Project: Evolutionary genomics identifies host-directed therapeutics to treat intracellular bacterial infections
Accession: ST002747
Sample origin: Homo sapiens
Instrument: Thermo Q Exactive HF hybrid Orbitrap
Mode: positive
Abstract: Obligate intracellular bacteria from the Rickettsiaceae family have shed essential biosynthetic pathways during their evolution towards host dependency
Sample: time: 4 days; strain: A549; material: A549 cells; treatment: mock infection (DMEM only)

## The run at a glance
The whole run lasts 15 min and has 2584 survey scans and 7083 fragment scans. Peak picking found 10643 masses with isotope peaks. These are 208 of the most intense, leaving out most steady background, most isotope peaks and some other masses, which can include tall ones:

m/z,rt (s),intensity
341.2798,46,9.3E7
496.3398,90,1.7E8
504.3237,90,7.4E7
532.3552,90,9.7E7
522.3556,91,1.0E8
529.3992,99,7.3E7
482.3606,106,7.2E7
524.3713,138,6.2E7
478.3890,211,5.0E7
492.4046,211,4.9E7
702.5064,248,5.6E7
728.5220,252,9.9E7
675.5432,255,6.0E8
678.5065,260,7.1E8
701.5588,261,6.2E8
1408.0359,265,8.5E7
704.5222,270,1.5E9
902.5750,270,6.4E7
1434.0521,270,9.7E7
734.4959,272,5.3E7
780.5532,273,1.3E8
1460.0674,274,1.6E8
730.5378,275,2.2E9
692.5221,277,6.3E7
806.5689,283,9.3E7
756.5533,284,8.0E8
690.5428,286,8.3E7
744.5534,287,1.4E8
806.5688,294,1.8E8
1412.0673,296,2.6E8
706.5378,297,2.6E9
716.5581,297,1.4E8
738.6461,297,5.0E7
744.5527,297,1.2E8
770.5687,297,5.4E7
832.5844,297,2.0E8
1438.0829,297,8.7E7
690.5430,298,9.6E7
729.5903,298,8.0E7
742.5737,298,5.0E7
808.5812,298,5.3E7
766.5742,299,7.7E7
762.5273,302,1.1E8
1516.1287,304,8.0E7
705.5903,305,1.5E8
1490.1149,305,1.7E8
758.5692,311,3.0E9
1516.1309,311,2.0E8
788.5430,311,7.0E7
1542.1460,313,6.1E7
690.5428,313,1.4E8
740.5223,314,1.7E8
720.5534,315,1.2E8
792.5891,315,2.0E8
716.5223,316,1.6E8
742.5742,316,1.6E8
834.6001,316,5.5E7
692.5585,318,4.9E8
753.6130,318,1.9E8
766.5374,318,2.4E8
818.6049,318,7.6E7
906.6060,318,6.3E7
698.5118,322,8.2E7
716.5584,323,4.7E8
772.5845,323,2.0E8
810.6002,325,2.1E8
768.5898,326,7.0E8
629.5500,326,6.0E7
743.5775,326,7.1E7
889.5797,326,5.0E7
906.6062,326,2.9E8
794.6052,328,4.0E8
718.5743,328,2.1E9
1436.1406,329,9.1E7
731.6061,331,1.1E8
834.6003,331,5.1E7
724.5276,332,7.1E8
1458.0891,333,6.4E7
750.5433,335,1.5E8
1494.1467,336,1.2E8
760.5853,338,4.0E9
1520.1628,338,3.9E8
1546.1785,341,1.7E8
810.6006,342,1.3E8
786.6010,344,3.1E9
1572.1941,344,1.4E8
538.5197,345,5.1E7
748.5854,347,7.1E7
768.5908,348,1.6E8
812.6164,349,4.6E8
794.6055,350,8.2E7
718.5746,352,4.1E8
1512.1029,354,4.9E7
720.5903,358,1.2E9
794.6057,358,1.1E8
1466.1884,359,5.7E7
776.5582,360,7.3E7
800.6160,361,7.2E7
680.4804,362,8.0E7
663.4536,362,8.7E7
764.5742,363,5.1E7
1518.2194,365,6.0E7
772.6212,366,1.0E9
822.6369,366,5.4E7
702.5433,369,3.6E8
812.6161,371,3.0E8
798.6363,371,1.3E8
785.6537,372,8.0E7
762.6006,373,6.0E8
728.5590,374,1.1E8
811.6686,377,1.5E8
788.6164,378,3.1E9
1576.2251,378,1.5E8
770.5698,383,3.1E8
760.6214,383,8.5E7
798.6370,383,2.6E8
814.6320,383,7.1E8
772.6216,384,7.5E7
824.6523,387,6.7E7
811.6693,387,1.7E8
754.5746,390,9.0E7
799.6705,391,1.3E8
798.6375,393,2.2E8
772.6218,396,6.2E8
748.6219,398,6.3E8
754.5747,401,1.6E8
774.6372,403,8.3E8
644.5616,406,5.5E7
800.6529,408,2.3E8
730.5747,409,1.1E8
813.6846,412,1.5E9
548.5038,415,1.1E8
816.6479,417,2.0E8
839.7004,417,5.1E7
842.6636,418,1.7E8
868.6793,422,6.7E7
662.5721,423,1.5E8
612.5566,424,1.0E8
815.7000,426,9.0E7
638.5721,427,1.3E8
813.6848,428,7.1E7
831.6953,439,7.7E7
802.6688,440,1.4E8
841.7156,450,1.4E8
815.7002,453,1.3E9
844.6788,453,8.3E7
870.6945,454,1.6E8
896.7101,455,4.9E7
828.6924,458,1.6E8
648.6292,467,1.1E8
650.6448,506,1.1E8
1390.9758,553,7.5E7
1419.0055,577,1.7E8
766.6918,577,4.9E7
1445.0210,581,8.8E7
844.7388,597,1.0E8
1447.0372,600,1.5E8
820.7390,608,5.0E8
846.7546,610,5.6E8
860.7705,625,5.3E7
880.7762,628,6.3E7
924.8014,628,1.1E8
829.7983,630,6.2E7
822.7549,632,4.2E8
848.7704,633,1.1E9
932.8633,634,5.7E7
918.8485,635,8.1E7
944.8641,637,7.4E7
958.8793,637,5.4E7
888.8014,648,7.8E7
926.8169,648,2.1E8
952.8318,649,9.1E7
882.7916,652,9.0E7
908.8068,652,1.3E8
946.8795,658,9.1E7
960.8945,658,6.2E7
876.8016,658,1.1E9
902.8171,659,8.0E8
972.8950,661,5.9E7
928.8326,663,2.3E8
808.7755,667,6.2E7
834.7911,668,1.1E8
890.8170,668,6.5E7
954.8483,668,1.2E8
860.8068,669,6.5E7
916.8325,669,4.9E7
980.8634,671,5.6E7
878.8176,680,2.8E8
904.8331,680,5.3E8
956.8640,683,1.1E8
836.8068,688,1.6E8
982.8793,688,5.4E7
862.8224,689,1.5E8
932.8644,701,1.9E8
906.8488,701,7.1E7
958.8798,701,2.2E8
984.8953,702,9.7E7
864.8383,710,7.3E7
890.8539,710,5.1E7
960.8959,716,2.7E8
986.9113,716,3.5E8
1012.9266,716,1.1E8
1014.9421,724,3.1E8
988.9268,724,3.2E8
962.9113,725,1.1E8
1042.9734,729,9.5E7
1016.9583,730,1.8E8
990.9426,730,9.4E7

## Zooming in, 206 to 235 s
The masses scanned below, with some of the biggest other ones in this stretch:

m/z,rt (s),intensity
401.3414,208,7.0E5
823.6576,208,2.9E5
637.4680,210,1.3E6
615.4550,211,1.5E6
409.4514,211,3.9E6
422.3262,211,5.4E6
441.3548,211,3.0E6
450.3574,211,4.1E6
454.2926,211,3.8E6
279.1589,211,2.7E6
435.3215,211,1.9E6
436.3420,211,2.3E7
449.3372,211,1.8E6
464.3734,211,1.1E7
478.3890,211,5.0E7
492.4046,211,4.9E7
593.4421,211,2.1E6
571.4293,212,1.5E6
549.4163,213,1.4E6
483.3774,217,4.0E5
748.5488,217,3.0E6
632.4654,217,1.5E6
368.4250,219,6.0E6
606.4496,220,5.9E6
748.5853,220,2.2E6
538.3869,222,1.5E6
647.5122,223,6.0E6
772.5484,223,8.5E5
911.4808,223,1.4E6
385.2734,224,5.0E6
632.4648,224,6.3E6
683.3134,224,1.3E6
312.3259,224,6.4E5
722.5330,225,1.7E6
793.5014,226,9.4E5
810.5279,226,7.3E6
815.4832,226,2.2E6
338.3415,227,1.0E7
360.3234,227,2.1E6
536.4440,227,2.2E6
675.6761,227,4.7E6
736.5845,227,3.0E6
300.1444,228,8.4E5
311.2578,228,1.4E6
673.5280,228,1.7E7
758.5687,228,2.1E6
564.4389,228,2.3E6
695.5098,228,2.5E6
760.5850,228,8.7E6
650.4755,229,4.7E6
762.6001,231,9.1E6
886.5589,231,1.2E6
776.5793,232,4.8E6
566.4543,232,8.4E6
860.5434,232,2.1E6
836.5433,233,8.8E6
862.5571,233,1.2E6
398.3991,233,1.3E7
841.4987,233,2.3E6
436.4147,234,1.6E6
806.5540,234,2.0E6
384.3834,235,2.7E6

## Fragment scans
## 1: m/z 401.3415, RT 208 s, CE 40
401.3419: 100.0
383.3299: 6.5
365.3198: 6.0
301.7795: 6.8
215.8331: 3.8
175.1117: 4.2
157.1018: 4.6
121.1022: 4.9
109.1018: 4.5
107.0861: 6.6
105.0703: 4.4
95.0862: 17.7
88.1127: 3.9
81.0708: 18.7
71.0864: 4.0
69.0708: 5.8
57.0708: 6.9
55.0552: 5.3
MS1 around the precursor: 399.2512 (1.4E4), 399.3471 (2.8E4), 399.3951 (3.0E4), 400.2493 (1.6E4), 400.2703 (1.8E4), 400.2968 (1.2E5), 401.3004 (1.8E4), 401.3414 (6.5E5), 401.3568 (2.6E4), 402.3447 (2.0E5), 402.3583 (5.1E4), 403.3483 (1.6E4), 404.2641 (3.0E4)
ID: C27H45O2+; most likely C27H44O2 as [M+H]+. No structure assigned. Class: Steroids and steroid derivatives.
Structure candidates for C27H44O2 [M+H]+, most likely first:
- 7-Dehydrocholesterol 5,6-oxide, CC(C)CCCC(C)C1CCC2C3=CC4OC45CC(O)CCC5(C)C3CCC21C 0.07
- CC(C)CCCC(C)C1CCC2C3C=CC45OC4C(O)CCC5(C)C3CCC12C 0.06
- 7-Oxocholesterol, CC(C)CCCC(C)C1CCC2C3C(=O)C=C4CC(O)CCC4(C)C3CCC12C 0.05
- alfacalcidol, C=C1C(=CC=C2CCCC3(C)C2CCC3C(C)CCCC(C)C)CC(O)CC1O 0.04
- not listed 0.78

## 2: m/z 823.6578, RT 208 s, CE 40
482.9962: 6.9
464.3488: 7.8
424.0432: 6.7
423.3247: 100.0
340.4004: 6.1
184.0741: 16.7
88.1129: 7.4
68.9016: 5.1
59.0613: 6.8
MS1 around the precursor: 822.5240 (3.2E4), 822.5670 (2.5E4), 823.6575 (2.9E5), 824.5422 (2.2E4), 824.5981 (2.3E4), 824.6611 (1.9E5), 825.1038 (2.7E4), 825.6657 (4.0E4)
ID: Elutes with scan 1, and the two masses fit one molecule, C27H44O2, as [M+H]+ there and [2M+Na]+ here. The ion is then C54H88NaO4+.

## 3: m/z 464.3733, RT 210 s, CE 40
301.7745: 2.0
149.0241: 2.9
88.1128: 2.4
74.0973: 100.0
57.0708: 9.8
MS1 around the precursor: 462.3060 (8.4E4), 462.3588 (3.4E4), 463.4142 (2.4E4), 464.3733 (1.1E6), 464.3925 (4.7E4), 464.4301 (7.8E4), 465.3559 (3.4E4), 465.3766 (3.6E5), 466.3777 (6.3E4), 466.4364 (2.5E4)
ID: Assigned ions: 74.0973 C4H12N+, 57.0708 C4H9+. Tentative composition C28H50NO4+.

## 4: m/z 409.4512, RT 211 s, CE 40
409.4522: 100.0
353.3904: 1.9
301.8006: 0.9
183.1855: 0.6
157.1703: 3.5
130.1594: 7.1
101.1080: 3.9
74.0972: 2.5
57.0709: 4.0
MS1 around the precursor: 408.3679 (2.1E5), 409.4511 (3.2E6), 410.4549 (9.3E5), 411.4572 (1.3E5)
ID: Tentative composition C27H57N2+. This ion alone may not settle the call.

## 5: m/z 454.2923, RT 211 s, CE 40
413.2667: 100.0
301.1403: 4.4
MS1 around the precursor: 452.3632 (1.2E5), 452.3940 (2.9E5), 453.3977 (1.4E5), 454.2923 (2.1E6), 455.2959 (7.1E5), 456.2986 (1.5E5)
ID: Tentative composition C26H41NNaO4+. This ion alone may not settle the call.

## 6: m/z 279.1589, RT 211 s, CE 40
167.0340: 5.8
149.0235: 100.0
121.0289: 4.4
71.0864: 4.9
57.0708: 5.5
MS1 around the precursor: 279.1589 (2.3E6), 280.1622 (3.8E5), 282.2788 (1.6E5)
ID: [M+H]+ of C16H22O4; best candidate, uncertain: MEHP, CCCCC(CC)COC(=O)c1ccccc1C(=O)O.
Structure candidates for C16H22O4 [M+H]+, most likely first:
- MEHP, CCCCC(CC)COC(=O)c1ccccc1C(=O)O 0.66
- Octyl hydrogen phthalate, CCCCCCCCOC(=O)c1ccccc1C(=O)O 0.04
- not listed 0.30

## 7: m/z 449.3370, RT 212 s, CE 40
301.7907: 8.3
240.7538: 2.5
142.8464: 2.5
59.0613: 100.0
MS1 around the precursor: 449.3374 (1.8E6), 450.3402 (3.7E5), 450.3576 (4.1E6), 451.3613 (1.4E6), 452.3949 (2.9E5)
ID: Tentative composition C26H45N2O4+. This scan alone may not settle the call.
Structure candidates for C26H41NO4 [M+NH4]+, most likely first:
- CC(CCC(=O)NCC(=O)O)C1CCC2C3CC=C4CC(O)CCC4(C)C3CCC12C 0.12
- not listed 0.88

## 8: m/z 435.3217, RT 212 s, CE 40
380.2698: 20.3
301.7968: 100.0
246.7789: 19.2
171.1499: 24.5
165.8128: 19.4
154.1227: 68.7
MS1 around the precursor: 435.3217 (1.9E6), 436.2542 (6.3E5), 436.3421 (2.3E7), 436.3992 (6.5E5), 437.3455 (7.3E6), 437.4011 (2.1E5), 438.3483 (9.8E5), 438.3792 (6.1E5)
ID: Tentative composition C25H43N2O4+. This scan alone may not settle the call. Much of the strong signal is not assigned to this ion.

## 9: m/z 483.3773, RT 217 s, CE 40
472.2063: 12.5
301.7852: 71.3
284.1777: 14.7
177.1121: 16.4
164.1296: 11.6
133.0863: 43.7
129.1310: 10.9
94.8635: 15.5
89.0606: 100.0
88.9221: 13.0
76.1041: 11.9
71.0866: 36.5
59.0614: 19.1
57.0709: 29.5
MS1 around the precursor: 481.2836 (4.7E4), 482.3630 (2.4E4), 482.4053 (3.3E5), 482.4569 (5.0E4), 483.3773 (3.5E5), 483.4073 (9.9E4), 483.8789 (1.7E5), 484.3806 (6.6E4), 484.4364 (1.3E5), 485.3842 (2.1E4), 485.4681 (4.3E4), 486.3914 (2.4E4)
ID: Low-mass fragments fit 164.1296 C7H18NO3+, 133.0863 C6H13O3+, 89.0606 C4H9O2+.

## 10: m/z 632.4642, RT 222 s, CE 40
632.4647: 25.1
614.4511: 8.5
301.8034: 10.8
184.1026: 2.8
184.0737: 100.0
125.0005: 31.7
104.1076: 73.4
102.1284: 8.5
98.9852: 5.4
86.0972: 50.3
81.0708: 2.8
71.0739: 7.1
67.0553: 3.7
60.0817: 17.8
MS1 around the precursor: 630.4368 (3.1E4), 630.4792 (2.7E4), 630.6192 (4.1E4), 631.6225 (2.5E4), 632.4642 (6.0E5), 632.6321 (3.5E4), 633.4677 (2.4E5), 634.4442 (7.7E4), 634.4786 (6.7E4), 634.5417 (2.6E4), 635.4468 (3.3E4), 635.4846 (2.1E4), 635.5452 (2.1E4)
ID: Assigned product ions: 184.0737 C5H15NO4P+, 125.0005 C2H6O4P+, 104.1076 C5H14NO+, 102.1284 C6H16N+, 86.0972 C5H12N+, 60.0817 C3H10N+. Probably LPC 26:2, C34H66NO7P, as [M+H]+.

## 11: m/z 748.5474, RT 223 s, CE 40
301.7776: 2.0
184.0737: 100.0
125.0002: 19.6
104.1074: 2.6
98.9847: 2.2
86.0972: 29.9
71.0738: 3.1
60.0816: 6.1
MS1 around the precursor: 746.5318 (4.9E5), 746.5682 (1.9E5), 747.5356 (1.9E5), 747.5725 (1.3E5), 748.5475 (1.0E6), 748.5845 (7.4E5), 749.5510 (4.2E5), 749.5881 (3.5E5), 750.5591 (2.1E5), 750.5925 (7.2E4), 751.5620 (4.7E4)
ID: Assigned ions: 184.0737 C5H15NO4P+, 125.0002 C2H6O4P+, 86.0972 C5H12N+. Probably PC 32:1;O, C40H78NO9P, as [M+H]+.

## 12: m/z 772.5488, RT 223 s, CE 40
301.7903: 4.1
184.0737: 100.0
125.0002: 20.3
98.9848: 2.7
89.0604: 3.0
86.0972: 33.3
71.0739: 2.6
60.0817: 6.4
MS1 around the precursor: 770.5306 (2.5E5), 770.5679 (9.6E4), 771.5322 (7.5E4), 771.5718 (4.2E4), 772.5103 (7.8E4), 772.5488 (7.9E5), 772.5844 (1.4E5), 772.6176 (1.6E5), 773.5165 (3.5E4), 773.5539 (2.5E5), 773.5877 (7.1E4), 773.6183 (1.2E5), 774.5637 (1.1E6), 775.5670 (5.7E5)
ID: Probably PC 34:3;O, C42H78NO9P, as [M+H]+.

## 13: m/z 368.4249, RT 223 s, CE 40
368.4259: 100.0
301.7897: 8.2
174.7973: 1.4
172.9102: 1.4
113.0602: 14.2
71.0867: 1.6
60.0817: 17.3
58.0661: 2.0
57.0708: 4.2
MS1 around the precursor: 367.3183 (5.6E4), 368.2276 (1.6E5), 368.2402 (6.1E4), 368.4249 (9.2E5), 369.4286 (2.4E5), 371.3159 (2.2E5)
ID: [M]+ of C25H54N; probably docosyl(trimethyl)azanium, CCCCCCCCCCCCCCCCCCCCCC[N+](C)(C)C or a near isomer. Class: Organonitrogen compounds.

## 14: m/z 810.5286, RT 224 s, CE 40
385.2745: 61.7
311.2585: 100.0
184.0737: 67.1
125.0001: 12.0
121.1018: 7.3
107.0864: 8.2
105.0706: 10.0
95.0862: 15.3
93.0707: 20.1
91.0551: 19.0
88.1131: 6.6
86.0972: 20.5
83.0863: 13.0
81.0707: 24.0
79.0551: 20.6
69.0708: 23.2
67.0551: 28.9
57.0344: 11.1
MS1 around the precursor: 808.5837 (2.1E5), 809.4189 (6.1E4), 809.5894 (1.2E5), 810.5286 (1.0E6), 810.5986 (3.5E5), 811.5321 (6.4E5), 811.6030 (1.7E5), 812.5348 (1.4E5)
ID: Assigned product ions: 385.2745 C18H42O6P+, 184.0737 C5H15NO4P+. Tentative composition C44H77NO10P+.

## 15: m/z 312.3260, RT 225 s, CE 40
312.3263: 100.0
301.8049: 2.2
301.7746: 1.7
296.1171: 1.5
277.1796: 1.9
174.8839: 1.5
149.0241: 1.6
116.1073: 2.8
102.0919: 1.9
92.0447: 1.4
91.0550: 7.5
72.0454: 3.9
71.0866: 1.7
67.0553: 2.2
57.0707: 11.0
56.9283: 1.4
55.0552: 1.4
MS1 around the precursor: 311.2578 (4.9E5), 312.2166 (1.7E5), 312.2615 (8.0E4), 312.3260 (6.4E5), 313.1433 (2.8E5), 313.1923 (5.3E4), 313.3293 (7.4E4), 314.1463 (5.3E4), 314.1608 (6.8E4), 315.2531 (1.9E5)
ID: The ion is C20H42NO+.
Structure candidates for C20H41NO [M+H]+, most likely first:
- Icosanamide, CCCCCCCCCCCCCCCCCCCC(N)=O 0.08
- N,N-dimethyloctadecanamide, CCCCCCCCCCCCCCCCCC(=O)N(C)C 0.07
- not listed 0.85

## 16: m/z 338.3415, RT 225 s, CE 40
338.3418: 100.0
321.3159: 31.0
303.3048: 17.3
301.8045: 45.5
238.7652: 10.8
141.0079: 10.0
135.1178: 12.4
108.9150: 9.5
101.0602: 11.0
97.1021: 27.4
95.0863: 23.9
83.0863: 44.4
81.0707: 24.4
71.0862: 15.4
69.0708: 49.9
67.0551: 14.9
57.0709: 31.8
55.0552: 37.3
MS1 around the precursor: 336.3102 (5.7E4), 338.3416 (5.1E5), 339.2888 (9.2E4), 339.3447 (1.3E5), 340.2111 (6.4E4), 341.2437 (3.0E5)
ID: Losses from the precursor: NH3 to 321.3159. Low-mass fragments fit 97.1021 C7H13+, 95.0863 C7H11+, 83.0863 C6H11+, 81.0707 C6H9+, 69.0708 C5H9+.

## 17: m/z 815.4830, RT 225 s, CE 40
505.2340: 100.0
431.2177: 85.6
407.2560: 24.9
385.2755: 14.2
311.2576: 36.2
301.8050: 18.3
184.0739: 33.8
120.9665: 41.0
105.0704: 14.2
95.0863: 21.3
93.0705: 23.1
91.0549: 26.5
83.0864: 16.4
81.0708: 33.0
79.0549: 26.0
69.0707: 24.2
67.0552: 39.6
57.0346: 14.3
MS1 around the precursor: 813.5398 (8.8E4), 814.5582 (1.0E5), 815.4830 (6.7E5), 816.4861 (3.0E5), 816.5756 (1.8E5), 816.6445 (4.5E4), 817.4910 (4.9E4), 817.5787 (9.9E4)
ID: Elutes with scan 14, and the two masses fit one molecule, C44H73O10P, as [M+NH4]+ there and [M+Na]+ here. Going by this scan only: Low-mass fragments fit 91.0549 C7H7+, 81.0708 C6H9+, 79.0549 C6H7+, 69.0707 C5H9+, 67.0552 C5H7+.

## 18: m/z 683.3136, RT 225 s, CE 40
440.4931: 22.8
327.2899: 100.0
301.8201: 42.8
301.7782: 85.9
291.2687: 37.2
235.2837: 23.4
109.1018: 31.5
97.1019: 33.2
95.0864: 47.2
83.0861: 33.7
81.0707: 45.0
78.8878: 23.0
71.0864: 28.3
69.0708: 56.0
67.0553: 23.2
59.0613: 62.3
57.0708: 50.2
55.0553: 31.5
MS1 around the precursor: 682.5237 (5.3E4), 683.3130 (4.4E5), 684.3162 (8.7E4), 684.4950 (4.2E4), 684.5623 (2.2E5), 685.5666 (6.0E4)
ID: Low-mass fragments fit 97.1019 C7H13+, 95.0864 C7H11+, 83.0861 C6H11+, 81.0707 C6H9+, 59.0613 C2H7N2+.

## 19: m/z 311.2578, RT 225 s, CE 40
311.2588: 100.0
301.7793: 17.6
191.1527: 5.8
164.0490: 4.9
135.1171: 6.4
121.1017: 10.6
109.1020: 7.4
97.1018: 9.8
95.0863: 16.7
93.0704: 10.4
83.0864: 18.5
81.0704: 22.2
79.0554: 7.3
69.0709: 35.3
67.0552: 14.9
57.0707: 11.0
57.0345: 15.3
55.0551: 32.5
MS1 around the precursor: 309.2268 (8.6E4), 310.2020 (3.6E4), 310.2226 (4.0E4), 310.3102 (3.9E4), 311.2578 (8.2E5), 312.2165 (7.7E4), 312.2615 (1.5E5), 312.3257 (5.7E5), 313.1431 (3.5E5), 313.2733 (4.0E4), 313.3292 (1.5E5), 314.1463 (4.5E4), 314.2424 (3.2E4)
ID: The ion is C19H35O3+. Class: Glycerolipids. May be an in-source fragment.

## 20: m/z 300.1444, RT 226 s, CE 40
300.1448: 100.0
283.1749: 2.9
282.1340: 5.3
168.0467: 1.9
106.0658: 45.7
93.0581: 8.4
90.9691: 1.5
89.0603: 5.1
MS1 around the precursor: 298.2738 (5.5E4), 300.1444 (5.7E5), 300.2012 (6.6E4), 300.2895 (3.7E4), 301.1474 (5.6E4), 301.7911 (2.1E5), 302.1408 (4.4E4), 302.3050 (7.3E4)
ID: Ranked ion formulas (unconfirmed): C14H22NO6+, score 0.89. If right, neutral C14H21NO6, [M+H]+. Assuming C14H22NO6+: peaks explained: 106.0658 C7H8N+, 89.0603 C4H9O2+.

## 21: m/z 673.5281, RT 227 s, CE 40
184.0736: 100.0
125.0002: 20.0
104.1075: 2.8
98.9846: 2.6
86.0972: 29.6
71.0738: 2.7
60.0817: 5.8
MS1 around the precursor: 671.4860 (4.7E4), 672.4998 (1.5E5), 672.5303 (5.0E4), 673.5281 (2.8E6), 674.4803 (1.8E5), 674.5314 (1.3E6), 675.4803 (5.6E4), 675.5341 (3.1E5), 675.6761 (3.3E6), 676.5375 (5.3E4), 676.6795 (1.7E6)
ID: Fragments are those of a sphingomyelin. Mass fits SM 32:2;O2, C37H73N2O6P, as [M+H]+.

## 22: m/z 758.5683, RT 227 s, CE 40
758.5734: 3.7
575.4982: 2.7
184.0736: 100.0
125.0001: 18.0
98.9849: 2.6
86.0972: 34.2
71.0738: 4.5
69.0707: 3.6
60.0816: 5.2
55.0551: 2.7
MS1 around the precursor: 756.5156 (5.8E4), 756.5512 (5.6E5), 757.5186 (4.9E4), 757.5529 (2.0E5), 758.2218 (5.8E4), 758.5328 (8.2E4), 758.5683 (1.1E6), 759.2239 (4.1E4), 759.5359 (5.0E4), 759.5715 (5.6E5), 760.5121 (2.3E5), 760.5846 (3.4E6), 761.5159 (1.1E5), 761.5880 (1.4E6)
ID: Lipid: PC 34:2 (C42H80NO8P, [M+H]+).

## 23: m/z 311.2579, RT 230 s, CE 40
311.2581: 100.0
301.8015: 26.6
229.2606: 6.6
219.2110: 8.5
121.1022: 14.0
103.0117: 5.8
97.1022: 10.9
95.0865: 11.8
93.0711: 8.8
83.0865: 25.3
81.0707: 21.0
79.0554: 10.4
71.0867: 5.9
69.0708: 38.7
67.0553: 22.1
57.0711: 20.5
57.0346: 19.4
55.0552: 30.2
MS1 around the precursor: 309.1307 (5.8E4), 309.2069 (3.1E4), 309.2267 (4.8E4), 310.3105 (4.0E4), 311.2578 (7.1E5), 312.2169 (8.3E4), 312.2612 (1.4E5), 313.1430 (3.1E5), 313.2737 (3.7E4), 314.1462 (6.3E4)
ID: Low-mass fragments fit 121.1022 C9H13+, 95.0865 C7H11+, 83.0865 C6H11+, 81.0707 C6H9+, 69.0708 C5H9+.

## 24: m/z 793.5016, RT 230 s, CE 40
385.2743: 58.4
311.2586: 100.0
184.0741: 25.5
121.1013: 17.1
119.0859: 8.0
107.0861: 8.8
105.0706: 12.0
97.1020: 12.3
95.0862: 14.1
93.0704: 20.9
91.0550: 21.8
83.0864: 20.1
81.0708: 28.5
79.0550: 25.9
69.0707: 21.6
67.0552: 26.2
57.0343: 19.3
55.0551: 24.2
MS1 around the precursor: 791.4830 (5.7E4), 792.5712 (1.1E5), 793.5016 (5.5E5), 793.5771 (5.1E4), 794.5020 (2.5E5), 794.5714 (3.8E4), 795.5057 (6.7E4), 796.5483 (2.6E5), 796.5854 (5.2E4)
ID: Comes out with scan 14, and together they fit one molecule, C44H73O10P, as [M+NH4]+ there and [M+H]+ here. That would make the ion C44H74O10P+.

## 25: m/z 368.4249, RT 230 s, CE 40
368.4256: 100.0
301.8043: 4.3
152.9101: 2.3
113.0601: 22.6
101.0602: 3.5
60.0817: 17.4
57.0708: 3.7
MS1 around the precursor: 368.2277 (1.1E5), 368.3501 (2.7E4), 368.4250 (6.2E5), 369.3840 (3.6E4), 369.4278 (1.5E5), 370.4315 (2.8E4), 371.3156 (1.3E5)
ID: Tentative composition C25H54N+. This scan alone may not settle the call.

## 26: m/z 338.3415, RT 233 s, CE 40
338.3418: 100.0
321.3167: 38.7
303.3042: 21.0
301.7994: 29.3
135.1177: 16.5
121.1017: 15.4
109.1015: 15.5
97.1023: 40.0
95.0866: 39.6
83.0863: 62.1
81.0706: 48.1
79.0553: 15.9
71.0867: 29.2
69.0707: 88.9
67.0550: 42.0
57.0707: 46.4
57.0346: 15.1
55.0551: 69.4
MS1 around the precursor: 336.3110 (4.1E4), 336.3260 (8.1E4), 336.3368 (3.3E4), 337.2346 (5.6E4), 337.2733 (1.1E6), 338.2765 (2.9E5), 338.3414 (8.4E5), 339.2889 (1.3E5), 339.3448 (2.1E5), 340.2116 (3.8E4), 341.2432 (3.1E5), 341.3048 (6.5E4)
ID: Losses from the precursor: NH3 to 321.3167. Low-mass fragments fit 83.0863 C6H11+, 81.0706 C6H9+, 69.0707 C5H9+, 67.0550 C5H7+, 57.0707 C4H9+.

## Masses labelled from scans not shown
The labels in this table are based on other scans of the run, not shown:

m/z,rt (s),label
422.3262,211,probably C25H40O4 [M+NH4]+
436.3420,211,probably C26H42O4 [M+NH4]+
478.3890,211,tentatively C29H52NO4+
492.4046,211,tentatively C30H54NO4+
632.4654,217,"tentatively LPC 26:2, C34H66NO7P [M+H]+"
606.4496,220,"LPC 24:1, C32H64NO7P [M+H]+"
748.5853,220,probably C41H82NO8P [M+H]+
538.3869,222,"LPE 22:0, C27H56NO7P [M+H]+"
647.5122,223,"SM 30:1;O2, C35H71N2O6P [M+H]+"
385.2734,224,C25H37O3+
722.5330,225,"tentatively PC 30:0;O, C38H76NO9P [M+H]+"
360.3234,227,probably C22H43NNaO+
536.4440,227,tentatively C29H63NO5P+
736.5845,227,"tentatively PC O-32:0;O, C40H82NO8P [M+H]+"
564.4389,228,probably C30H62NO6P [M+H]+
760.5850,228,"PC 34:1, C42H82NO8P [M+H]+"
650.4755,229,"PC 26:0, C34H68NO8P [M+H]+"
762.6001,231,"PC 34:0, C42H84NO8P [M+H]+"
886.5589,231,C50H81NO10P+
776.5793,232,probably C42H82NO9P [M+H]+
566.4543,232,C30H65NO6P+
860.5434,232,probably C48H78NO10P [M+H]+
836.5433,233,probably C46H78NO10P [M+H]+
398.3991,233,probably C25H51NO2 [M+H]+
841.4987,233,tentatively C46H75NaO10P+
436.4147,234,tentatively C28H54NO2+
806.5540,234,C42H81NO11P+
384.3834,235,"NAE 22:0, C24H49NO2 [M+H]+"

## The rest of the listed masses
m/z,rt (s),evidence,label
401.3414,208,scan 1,probably C27H44O2 [M+H]+
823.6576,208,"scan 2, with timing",probably [2M+Na]+ of the molecule that gives 401.3414 (C27H44O2)
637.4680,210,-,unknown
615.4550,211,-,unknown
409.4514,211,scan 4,tentatively C27H57N2+
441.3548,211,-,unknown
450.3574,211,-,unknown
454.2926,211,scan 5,tentatively C26H41NNaO4+
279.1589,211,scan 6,"tentatively MEHP, C16H22O4 [M+H]+, usually a lab contaminant"
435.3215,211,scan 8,tentatively C25H43N2O4+ (the spectrum may be mixed)
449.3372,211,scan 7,tentatively C26H45N2O4+
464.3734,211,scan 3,tentatively C28H50NO4+
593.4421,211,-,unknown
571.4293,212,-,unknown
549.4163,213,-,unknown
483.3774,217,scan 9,unknown
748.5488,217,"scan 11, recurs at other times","likely PC 32:1;O, C40H78NO9P [M+H]+ (perhaps background, or a peak's tail)"
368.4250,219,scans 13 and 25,"likely docosyl(trimethyl)azanium or an isomer, C25H54N [M]+, usually a lab contaminant"
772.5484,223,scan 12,"likely PC 34:3;O, C42H78NO9P [M+H]+"
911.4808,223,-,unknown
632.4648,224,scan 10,"likely LPC 26:2, C34H66NO7P [M+H]+"
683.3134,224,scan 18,unknown
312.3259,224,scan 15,C20H42NO+
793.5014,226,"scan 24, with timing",probably [M+H]+ of the molecule that gives 810.5279 (tentatively C44H73O10P)
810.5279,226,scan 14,"tentatively C44H77NO10P+, which with 793.5014 and 815.4832 fits [M+NH4]+ of C44H73O10P"
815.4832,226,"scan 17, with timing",probably [M+Na]+ of the molecule that gives 810.5279 (tentatively C44H73O10P)
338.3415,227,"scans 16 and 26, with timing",probably [M+H]+ of the molecule that gives 360.3234 (C22H43NO)
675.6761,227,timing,probably [2M+H]+ of the molecule that gives 360.3234 (C22H43NO)
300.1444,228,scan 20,unknown
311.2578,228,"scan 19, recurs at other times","C19H35O3+ (perhaps background, or a peak's tail)"
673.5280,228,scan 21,"SM 32:2;O2, C37H73N2O6P [M+H]+"
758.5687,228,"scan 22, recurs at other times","PC 34:2, C42H80NO8P [M+H]+ (perhaps background, or a peak's tail)"
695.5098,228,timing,probably [M+Na]+ of the molecule that gives 673.5280 (SM 32:2;O2)
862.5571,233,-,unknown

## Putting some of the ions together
- At 208 s, 2 masses probably come from one molecule, C27H44O2: 401.3414 [M+H]+ and 823.6576 [2M+Na]+.
- At 226 s, 3 masses probably come from one molecule, C44H73O10P: 810.5279 [M+NH4]+, 793.5014 [M+H]+ and 815.4832 [M+Na]+.
- At 227 s, 3 masses probably come from one molecule, C22H43NO: 360.3234 [M+Na]+, 338.3415 [M+H]+ and 675.6761 [2M+H]+.
- At 228 s, 2 masses probably come from one molecule, SM 32:2;O2 (C37H73N2O6P): 673.5280 [M+H]+ and 695.5098 [M+Na]+.